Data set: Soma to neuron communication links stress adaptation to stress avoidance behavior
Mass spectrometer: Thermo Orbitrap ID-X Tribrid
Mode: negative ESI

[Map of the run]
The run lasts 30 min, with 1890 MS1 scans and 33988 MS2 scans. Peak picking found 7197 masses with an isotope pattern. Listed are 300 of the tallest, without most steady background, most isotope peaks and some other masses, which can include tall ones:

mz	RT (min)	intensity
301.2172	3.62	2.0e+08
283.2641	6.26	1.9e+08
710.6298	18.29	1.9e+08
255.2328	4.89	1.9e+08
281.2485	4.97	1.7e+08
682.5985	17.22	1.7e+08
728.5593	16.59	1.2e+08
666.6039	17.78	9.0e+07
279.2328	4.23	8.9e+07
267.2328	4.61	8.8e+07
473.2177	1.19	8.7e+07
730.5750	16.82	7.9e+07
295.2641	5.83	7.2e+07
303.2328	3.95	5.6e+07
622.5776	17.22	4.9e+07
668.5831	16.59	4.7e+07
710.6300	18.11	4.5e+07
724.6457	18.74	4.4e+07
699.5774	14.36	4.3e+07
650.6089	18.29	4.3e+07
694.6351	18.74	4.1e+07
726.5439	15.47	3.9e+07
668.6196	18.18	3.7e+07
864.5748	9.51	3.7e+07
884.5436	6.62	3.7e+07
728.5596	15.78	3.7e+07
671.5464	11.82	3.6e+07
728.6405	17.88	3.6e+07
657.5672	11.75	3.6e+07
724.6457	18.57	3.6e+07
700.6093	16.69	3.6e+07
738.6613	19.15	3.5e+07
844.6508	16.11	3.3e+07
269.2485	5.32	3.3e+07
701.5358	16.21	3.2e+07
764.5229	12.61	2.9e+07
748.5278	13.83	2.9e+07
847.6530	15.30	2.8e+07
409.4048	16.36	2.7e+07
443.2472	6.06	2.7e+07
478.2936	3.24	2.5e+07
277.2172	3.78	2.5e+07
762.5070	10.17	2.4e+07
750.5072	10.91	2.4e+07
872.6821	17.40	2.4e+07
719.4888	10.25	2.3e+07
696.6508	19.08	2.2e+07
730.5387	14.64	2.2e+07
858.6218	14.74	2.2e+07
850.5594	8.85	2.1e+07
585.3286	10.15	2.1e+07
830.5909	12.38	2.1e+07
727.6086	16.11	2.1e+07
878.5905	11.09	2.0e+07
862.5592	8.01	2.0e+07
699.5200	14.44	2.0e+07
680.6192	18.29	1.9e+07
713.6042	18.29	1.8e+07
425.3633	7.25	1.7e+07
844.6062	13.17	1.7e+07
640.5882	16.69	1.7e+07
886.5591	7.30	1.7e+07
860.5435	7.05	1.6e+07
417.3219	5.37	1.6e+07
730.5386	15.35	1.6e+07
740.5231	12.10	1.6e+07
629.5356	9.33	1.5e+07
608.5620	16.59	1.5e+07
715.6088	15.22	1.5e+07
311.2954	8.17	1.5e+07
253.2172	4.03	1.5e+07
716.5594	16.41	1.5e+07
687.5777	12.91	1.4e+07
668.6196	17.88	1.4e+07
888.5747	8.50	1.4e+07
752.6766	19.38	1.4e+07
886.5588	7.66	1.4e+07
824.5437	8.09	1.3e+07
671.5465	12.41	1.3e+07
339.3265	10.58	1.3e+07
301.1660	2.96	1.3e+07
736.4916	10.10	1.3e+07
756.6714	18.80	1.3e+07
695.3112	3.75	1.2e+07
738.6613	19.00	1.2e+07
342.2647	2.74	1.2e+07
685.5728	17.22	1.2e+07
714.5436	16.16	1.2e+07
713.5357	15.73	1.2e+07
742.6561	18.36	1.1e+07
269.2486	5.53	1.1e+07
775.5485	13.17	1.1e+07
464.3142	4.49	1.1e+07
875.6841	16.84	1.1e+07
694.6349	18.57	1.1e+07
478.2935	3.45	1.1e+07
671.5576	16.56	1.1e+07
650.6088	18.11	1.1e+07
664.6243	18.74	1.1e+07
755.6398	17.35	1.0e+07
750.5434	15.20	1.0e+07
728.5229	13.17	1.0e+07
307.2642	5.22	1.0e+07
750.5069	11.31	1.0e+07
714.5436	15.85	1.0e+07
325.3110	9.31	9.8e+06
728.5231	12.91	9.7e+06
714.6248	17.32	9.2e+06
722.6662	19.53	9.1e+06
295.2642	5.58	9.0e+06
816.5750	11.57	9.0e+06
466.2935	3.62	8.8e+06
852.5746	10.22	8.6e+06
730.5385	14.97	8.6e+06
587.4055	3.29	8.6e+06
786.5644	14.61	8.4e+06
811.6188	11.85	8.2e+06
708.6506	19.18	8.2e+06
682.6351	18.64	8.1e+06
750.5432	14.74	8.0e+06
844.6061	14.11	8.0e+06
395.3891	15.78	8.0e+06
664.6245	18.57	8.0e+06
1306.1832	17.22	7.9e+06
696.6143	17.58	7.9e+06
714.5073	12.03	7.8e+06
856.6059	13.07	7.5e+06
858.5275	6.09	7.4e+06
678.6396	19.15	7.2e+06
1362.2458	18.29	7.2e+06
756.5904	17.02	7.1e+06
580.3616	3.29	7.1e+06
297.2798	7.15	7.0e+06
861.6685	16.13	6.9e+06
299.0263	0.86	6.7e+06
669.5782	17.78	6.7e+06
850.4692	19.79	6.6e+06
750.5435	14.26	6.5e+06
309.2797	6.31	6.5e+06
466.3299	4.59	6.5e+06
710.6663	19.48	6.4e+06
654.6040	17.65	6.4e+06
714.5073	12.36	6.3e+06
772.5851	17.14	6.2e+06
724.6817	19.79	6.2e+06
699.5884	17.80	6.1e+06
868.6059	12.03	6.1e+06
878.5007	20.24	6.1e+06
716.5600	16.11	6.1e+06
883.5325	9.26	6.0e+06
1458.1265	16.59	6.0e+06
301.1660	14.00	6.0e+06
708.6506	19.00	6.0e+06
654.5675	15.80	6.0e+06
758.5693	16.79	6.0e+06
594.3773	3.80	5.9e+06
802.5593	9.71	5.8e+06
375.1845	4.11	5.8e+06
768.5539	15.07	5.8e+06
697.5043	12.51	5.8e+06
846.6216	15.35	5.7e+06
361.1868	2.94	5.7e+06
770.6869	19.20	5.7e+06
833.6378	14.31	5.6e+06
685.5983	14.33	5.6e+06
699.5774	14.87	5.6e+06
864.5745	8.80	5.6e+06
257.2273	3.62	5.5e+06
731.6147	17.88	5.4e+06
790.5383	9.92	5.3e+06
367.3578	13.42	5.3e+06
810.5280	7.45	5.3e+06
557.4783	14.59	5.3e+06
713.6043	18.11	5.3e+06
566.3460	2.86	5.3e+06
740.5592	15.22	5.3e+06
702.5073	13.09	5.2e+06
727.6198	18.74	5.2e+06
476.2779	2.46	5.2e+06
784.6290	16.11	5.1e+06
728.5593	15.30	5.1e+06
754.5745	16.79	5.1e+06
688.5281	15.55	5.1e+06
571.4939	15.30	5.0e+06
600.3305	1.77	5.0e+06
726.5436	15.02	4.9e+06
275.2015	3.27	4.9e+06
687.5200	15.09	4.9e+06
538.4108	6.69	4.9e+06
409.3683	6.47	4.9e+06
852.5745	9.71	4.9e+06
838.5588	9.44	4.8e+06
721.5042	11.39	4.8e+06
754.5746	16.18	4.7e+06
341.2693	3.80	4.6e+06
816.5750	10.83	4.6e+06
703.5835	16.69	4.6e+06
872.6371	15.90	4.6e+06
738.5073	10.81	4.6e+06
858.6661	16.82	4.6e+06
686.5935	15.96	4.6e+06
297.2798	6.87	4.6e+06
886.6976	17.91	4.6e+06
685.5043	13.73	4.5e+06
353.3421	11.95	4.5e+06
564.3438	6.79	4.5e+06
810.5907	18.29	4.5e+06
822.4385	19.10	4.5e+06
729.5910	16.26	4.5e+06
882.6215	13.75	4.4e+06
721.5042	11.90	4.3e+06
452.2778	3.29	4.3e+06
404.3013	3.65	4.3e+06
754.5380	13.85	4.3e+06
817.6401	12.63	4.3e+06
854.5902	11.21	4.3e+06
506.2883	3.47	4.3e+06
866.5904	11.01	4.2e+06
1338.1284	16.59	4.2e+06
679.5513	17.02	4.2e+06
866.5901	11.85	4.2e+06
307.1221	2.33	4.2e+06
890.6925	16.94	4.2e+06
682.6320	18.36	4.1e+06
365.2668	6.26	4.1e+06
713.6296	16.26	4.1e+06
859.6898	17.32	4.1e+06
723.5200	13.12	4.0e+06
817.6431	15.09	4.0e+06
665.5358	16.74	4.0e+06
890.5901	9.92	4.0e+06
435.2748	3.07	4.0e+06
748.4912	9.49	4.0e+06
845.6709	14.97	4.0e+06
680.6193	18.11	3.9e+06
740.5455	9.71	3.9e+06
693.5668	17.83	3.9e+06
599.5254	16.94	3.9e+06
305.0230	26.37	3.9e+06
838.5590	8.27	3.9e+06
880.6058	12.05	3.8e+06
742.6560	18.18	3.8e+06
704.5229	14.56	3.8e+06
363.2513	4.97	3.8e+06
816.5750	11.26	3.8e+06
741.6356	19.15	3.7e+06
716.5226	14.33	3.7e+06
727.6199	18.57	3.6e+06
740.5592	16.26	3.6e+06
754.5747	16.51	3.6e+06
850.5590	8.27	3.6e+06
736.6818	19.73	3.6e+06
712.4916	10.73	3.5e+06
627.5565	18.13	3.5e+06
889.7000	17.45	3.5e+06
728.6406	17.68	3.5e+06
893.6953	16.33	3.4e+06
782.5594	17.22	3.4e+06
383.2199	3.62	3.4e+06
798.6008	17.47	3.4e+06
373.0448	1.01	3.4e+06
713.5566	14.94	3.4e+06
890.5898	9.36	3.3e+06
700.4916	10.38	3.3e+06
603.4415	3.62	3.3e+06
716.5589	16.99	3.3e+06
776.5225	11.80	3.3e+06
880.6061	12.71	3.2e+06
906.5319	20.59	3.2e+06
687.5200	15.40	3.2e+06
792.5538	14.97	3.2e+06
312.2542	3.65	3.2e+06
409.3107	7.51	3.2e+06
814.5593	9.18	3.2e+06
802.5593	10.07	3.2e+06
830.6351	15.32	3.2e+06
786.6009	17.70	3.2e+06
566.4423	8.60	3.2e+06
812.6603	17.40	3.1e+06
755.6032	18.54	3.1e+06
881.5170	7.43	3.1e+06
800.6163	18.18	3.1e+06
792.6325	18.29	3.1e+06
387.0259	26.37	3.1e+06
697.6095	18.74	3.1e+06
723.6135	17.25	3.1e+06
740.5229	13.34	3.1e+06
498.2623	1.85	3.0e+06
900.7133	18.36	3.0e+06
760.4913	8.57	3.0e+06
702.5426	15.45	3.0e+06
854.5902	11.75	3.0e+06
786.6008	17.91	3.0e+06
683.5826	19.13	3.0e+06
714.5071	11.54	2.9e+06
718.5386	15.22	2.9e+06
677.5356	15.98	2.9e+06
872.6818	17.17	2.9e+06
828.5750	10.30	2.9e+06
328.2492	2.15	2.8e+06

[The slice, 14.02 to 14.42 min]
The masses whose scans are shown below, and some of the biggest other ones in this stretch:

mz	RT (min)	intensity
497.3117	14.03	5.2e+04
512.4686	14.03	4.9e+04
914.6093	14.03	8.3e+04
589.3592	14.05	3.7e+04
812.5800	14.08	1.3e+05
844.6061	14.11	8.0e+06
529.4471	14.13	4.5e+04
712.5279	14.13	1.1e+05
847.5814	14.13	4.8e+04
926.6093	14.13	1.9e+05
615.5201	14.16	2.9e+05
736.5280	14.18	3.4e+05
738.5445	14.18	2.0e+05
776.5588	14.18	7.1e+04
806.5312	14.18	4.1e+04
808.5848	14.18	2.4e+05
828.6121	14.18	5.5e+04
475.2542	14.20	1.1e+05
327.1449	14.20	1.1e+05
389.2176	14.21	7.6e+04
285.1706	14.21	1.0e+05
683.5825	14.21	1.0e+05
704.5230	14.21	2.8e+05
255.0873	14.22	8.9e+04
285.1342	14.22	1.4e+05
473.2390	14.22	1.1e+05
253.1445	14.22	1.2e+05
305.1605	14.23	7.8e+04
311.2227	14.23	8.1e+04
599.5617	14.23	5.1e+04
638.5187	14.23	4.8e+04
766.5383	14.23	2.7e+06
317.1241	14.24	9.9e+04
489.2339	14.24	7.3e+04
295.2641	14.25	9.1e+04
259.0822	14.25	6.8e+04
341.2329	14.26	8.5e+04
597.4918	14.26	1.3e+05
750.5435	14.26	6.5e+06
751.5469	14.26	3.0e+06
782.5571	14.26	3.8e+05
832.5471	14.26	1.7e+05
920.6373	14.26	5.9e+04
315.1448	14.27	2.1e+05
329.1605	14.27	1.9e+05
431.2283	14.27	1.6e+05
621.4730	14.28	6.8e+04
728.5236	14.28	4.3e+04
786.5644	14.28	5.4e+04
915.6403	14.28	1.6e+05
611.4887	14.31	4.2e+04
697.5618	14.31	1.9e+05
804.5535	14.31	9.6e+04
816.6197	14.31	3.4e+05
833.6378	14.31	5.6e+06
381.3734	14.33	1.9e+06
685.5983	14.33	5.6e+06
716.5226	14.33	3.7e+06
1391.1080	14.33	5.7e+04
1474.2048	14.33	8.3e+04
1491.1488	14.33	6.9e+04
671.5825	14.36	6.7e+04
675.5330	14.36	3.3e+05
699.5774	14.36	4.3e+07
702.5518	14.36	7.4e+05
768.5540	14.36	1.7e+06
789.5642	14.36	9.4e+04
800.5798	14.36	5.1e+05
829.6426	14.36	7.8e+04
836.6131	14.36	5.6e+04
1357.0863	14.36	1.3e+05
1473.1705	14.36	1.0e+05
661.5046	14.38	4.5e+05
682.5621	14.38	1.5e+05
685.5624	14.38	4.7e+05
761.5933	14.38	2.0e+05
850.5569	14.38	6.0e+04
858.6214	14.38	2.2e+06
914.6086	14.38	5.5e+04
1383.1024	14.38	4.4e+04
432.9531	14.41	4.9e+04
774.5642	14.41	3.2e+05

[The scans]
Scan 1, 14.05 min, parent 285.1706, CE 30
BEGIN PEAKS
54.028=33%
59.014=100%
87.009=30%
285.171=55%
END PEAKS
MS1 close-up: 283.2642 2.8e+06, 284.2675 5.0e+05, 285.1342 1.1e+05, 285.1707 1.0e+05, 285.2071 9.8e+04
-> Best ion formula, uncertain: C15H25O5-. (p = 0.88) The spectrum may be mixed.
Peaks: 59.014 C2H3O2-; 87.009 C3H3O3-; 285.171 C15H25O5- precursor

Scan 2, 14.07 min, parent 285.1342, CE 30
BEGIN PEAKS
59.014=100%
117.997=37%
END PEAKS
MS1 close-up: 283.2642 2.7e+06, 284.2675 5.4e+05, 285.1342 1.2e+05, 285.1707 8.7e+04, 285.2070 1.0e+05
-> Likely formula C14H22O6 ([M-H]-, ion C14H21O6-). This scan alone may not settle the call. (p = 0.79) The spectrum may be mixed.
Peaks: 59.014 C2H3O2-

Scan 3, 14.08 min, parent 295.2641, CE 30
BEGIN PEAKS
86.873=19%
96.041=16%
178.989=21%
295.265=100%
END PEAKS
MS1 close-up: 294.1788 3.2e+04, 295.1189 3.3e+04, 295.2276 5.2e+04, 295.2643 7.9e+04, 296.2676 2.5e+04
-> Ion formula C19H35O2-; adduct and structure open. May be an in-source fragment. The spectrum may be mixed.

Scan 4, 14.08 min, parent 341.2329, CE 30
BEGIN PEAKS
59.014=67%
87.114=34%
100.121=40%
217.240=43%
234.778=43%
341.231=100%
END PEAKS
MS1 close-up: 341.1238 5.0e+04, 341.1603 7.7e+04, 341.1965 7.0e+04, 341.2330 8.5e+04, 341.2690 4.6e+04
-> Best ion formula, uncertain: C19H33O5-. The spectrum may be mixed.

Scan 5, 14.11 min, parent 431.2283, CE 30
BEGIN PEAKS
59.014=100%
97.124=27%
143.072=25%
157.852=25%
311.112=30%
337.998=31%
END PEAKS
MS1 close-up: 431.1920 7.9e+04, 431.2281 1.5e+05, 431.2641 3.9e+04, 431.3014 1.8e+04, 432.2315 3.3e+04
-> Ion formula C21H35O9-; adduct and structure open. This scan alone may not settle the call. (p = 0.93).
Peaks: 59.014 C2H3O2-; 143.072 C7H11O3-

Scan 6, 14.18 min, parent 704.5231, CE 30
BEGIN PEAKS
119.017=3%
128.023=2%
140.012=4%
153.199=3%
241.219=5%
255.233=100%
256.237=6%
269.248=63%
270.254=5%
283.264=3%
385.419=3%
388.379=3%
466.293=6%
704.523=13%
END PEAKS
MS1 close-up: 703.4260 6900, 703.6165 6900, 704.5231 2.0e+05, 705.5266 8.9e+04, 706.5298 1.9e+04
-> phosphatidylethanolamine; PE 16:0_17:0; C38H76NO8P; [M-H]-.
Peaks: 255.233 C16H31O2-; 269.248 C17H33O2-; 466.293 C22H45NO7P-; 704.523 C38H75NO8P- precursor

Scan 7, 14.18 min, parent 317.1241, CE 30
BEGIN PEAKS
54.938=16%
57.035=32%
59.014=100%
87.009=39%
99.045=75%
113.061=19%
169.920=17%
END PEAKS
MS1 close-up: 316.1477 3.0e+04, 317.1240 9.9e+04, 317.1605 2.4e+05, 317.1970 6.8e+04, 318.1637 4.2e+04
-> Best ion formula, uncertain: C14H21O8-. (p = 0.57) The spectrum may be mixed.
Peaks: 57.035 C3H5O-; 59.014 C2H3O2-; 87.009 C3H3O3-; 99.045 C5H7O2-; 113.061 C6H9O2-

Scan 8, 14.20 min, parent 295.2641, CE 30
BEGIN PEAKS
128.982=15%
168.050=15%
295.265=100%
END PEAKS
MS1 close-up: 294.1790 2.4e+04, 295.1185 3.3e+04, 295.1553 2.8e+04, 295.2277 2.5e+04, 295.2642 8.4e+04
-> Ion formula C19H35O2-; adduct and structure open. May be an in-source fragment. The spectrum may be mixed.

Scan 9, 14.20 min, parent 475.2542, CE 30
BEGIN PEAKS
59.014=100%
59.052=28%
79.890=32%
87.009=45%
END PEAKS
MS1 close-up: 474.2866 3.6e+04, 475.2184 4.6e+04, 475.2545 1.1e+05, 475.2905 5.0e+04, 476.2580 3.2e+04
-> Ion formula C23H39O10-; adduct and structure open. This scan alone may not settle the call. (p = 0.94) The spectrum may be mixed.
Peaks: 59.014 C2H3O2-; 87.009 C3H3O3-

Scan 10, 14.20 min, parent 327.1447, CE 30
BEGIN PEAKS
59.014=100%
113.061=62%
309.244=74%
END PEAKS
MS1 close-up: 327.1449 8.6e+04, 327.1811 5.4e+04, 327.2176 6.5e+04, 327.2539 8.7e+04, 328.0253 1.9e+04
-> Best ion formula, uncertain: C16H23O7-. (p = 0.78) The spectrum may be mixed.
Peaks: 59.014 C2H3O2-; 113.061 C6H9O2-

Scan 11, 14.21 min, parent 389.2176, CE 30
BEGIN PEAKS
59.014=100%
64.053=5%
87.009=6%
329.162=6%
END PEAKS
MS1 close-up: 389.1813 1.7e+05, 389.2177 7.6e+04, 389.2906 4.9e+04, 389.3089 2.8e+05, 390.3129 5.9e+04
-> Best ion formula, uncertain: C19H33O8-. (p = 0.82) The spectrum may be mixed.
Peaks: 59.014 C2H3O2-; 87.009 C3H3O3-

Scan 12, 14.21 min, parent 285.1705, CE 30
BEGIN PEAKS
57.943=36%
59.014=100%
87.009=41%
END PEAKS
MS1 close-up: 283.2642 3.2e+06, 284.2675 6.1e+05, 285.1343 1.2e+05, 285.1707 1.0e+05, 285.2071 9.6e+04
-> Best ion formula, uncertain: C15H25O5-. (p = 0.56) The spectrum may be mixed.
Peaks: 59.014 C2H3O2-; 87.009 C3H3O3-

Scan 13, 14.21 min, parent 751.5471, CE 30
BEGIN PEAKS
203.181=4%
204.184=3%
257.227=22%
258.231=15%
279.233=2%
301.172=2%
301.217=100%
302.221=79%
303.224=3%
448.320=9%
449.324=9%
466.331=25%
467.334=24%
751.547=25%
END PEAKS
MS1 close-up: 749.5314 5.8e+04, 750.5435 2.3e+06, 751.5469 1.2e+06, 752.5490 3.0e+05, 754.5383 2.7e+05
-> [M-H]- of PE O-38:5, C43H78NO7P. What was isolated is the M+1 isotope of that ion. (p = 0.93)

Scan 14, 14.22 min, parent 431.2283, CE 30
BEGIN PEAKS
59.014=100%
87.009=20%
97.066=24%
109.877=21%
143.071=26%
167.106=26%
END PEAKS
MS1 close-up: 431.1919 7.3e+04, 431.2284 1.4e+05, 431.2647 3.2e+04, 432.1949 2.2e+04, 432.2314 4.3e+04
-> Best ion formula, uncertain: C21H35O9-. (p = 0.85) The spectrum may be mixed.
Peaks: 59.014 C2H3O2-; 87.009 C3H3O3-; 97.066 C6H9O-; 143.071 C7H11O3-

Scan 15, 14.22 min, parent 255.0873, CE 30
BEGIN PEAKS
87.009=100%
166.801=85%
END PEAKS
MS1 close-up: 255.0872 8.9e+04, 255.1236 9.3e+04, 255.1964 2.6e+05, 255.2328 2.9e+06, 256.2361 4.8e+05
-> Best ion formula, uncertain: C12H15O6-. This scan alone may not settle the call. (p = 0.88) The spectrum may be mixed.
Peaks: 87.009 C3H3O3-

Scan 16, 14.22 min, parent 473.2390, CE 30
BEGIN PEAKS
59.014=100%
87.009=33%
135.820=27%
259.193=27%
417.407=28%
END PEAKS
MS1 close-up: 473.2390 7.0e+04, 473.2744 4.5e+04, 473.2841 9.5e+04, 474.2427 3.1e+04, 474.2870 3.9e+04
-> Best ion formula, uncertain: C23H37O10-. This scan alone may not settle the call. (p = 0.74) The spectrum may be mixed.
Peaks: 59.014 C2H3O2-; 87.009 C3H3O3-

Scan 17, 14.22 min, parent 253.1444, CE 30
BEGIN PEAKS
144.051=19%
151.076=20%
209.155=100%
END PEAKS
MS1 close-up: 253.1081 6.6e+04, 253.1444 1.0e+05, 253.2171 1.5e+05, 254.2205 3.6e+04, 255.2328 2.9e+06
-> Likely formula C14H22O4 ([M-H]-, ion C14H21O4-). (p = 0.76) The spectrum may be mixed.
Peaks: 151.076 C9H11O2-; 209.155 C13H21O2-
Possible structures for C14H22O4 [M-H]- (probability): 26% C=C1C(=O)OC(CCCCCCCC)C1C(=O)O; 74% other

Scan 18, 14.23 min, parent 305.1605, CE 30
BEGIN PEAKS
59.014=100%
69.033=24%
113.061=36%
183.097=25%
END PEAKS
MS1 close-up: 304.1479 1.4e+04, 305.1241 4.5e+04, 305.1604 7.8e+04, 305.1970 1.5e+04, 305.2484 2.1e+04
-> Ion formula C14H25O7-; adduct and structure open. This scan alone may not settle the call. (p = 0.95) The spectrum may be mixed.
Peaks: 59.014 C2H3O2-; 113.061 C6H9O2-

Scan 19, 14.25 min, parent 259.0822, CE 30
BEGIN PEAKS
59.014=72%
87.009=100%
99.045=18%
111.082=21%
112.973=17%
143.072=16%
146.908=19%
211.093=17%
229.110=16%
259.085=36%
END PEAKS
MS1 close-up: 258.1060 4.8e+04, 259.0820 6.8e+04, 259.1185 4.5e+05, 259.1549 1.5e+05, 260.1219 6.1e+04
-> Ion formula C11H15O7-; adduct and structure open. (p = 0.99).
Peaks: 59.014 C2H3O2-; 87.009 C3H3O3-; 99.045 C5H7O2-; 111.082 C7H11O-; 143.072 C7H11O3-; 259.085 C11H15O7- precursor

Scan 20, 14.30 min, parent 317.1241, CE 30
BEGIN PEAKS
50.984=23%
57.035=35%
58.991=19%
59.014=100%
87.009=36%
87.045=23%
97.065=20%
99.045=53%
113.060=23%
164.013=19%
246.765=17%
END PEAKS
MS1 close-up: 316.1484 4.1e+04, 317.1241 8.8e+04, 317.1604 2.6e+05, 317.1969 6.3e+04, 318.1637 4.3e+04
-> Best ion formula, uncertain: C14H21O8-. (p = 0.57) The spectrum may be mixed.
Peaks: 57.035 C3H5O-; 59.014 C2H3O2-; 87.009 C3H3O3-; 87.045 C4H7O2-; 97.065 C6H9O-; 99.045 C5H7O2-; 113.060 C6H9O2-

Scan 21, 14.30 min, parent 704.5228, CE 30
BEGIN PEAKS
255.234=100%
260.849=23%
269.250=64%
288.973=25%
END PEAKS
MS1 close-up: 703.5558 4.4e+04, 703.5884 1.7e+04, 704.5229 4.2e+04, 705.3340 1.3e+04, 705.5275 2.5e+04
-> Probably PE 33:0, C38H76NO8P, as [M-H]-.

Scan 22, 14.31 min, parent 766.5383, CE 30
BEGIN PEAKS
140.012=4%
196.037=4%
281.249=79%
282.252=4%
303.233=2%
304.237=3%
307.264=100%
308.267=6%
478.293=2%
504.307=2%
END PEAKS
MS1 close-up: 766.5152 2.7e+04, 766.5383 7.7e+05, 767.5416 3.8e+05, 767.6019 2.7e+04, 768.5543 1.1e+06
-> Likely formula C43H78NO8P ([M-H]-, ion C43H77NO8P-). (p = 0.99).
Peaks: 140.012 C2H7NO4P-; 281.249 C18H33O2-; 307.264 C20H35O2-

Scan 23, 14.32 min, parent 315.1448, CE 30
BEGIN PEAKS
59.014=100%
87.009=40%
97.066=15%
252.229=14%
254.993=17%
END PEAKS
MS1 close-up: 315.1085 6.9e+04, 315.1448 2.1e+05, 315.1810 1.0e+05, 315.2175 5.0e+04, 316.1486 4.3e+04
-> Best ion formula, uncertain: C15H23O7-. This scan alone may not settle the call. (p = 0.90) The spectrum may be mixed.
Peaks: 59.014 C2H3O2-; 87.009 C3H3O3-; 97.066 C6H9O-

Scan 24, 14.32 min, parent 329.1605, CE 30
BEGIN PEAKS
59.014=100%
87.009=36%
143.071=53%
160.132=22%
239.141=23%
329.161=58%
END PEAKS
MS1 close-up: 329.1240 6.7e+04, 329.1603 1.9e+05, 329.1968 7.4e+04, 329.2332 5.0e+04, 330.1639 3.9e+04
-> Ion formula C16H25O7-; adduct and structure open. This scan alone may not settle the call. (p = 0.91) The spectrum may be mixed.
Peaks: 59.014 C2H3O2-; 87.009 C3H3O3-; 143.071 C7H11O3-; 329.161 C16H25O7- precursor

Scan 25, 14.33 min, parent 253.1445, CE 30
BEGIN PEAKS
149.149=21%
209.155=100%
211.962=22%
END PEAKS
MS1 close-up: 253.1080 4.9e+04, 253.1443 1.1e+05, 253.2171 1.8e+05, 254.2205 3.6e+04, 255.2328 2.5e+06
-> Likely formula C14H22O4 ([M-H]-, ion C14H21O4-). (p = 0.79) The spectrum may be mixed.
Peaks: 209.155 C13H21O2-
Possible structures for C14H22O4 [M-H]- (probability): 26% C=C1C(=O)OC(CCCCCCCC)C1C(=O)O; 74% other

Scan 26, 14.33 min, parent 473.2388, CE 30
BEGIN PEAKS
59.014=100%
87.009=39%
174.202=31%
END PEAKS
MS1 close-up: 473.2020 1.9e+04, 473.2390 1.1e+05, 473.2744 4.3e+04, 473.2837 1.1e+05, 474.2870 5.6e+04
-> Best ion formula, uncertain: C23H37O10-. This scan alone may not settle the call. (p = 0.74) The spectrum may be mixed.
Peaks: 59.014 C2H3O2-; 87.009 C3H3O3-

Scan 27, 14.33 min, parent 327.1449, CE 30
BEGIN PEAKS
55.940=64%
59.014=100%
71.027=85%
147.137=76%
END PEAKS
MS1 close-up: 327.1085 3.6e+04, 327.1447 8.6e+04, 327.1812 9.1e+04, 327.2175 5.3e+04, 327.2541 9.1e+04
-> Best ion formula, uncertain: C16H23O7-. This scan alone may not settle the call. The spectrum may be mixed.

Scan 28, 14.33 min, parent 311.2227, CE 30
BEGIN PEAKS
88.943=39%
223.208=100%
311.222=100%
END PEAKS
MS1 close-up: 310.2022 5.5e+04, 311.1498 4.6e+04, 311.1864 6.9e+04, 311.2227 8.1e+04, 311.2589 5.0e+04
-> Best ion formula, uncertain: C18H31O4-. This scan alone may not settle the call. The spectrum may be mixed.

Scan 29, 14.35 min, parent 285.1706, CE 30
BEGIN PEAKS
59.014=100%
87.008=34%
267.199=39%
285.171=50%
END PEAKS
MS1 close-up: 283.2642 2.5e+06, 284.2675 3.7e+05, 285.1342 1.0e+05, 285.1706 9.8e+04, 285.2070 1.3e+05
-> Best ion formula, uncertain: C15H25O5-. (p = 0.62) The spectrum may be mixed.
Peaks: 59.014 C2H3O2-; 87.008 C3H3O3-; 285.171 C15H25O5- precursor

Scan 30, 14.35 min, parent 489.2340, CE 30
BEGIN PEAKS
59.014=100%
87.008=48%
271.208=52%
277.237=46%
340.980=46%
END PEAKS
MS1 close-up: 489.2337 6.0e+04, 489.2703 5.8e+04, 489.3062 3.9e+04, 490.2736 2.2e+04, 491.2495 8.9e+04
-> Best ion formula, uncertain: C23H37O11-. This scan alone may not settle the call. (p = 0.87) The spectrum may be mixed.
Peaks: 59.014 C2H3O2-; 87.008 C3H3O3-

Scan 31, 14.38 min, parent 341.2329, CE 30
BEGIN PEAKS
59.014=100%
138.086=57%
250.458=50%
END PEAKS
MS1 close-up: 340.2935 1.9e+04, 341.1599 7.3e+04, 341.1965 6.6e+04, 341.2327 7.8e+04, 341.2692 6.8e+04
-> Ion formula C19H33O5-; adduct and structure open. This scan alone may not settle the call. Some main peaks are unassigned, so the spectrum may be mixed. The spectrum may be mixed.

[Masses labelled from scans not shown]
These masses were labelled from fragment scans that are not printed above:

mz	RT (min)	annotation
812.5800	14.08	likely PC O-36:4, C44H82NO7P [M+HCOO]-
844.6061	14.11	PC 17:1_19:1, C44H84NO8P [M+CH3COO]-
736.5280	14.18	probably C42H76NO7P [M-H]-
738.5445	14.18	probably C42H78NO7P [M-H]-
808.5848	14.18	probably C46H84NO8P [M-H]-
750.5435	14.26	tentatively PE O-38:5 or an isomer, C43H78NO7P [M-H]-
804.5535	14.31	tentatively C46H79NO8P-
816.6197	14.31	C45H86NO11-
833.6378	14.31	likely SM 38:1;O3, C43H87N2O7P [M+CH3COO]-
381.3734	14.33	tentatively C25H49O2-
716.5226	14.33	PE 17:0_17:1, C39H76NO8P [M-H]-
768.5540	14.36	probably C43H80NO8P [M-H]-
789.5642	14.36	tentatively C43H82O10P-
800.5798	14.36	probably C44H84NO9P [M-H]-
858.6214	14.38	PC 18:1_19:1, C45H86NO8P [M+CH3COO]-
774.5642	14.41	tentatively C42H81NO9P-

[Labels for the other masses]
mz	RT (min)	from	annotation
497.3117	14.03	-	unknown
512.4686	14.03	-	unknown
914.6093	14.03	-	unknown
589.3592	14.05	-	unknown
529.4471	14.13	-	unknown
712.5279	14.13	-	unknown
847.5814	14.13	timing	probably [M+NO3]- of the molecule that gives 844.6061 (PC 17:1_19:1)
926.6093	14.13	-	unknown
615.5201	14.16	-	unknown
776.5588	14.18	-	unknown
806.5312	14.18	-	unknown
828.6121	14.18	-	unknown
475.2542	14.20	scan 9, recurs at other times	probably C23H39O10- (the spectrum may be mixed) (perhaps background, or a peak's tail)
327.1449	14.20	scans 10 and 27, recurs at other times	tentatively C16H23O7- (the spectrum may be mixed) (perhaps background, or a peak's tail)
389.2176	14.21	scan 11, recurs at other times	tentatively C19H33O8- (the spectrum may be mixed) (perhaps background, or a peak's tail)
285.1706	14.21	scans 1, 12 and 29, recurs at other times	tentatively C15H25O5- (the spectrum may be mixed) (perhaps background, or a peak's tail)
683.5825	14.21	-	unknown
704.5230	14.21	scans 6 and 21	PE 16:0_17:0, C38H76NO8P [M-H]-
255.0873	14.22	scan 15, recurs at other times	tentatively C12H15O6- (the spectrum may be mixed) (perhaps background, or a peak's tail)
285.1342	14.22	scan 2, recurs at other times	probably C14H22O6 [M-H]- (the spectrum may be mixed) (perhaps background, or a peak's tail)
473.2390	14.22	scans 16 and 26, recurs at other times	tentatively C23H37O10- (the spectrum may be mixed) (perhaps background, or a peak's tail)
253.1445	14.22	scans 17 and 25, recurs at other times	probably C14H22O4 [M-H]- (the spectrum may be mixed) (perhaps background, or a peak's tail)
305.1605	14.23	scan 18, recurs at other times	probably C14H25O7- (the spectrum may be mixed) (perhaps background, or a peak's tail)
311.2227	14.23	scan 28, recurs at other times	tentatively C18H31O4- (the spectrum may be mixed) (perhaps background, or a peak's tail)
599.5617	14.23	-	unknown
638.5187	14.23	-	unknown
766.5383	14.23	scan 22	probably C43H78NO8P [M-H]-
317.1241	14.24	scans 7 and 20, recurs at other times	tentatively C14H21O8- (the spectrum may be mixed) (perhaps background, or a peak's tail)
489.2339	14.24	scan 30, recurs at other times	tentatively C23H37O11- (the spectrum may be mixed) (perhaps background, or a peak's tail)
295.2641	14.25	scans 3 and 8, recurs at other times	probably C19H35O2- (the spectrum may be mixed) (perhaps background, or a peak's tail)
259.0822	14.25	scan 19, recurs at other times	C11H15O7- (perhaps background, or a peak's tail)
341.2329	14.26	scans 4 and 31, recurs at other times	tentatively C19H33O5- (the spectrum may be mixed) (perhaps background, or a peak's tail)
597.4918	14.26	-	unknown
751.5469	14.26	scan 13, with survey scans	probably an isotope peak of 750.5435
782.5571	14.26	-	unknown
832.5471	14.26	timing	probably [M-H+CH3COONa]- of the molecule that gives 750.5435 (tentatively PE O-38:5 or an isomer)
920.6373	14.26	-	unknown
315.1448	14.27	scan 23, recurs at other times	tentatively C15H23O7- (the spectrum may be mixed) (perhaps background, or a peak's tail)
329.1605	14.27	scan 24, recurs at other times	probably C16H25O7- (the spectrum may be mixed) (perhaps background, or a peak's tail)
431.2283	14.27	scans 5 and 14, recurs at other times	probably C21H35O9- (perhaps background, or a peak's tail)
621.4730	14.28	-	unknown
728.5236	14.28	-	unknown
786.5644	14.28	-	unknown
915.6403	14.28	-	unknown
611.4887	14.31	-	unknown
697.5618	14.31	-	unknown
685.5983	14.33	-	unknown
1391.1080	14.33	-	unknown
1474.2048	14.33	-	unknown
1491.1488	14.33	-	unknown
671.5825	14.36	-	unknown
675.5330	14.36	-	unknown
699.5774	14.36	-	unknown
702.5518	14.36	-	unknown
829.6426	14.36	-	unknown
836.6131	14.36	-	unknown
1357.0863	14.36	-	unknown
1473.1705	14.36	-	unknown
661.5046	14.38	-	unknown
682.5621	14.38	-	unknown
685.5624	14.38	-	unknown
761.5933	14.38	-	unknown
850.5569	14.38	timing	probably [M-H+CH3COONa]- of the molecule that gives 768.5540 (C43H80NO8P)
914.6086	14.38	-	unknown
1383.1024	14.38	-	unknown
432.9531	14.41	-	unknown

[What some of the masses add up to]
- At 14.11 min, 2 masses probably come from one molecule, PC 17:1_19:1 (C44H84NO8P): 844.6061 [M+CH3COO]- and 847.5814 [M+NO3]-.
- At 14.26 min, 2 masses probably come from one molecule, tentatively PE O-38:5 or an isomer (C43H78NO7P): 750.5435 [M-H]- and 832.5471 [M-H+CH3COONa]-.
- At 14.36 min, 2 masses probably come from one molecule, C43H80NO8P: 768.5540 [M-H]- and 850.5569 [M-H+CH3COONa]-.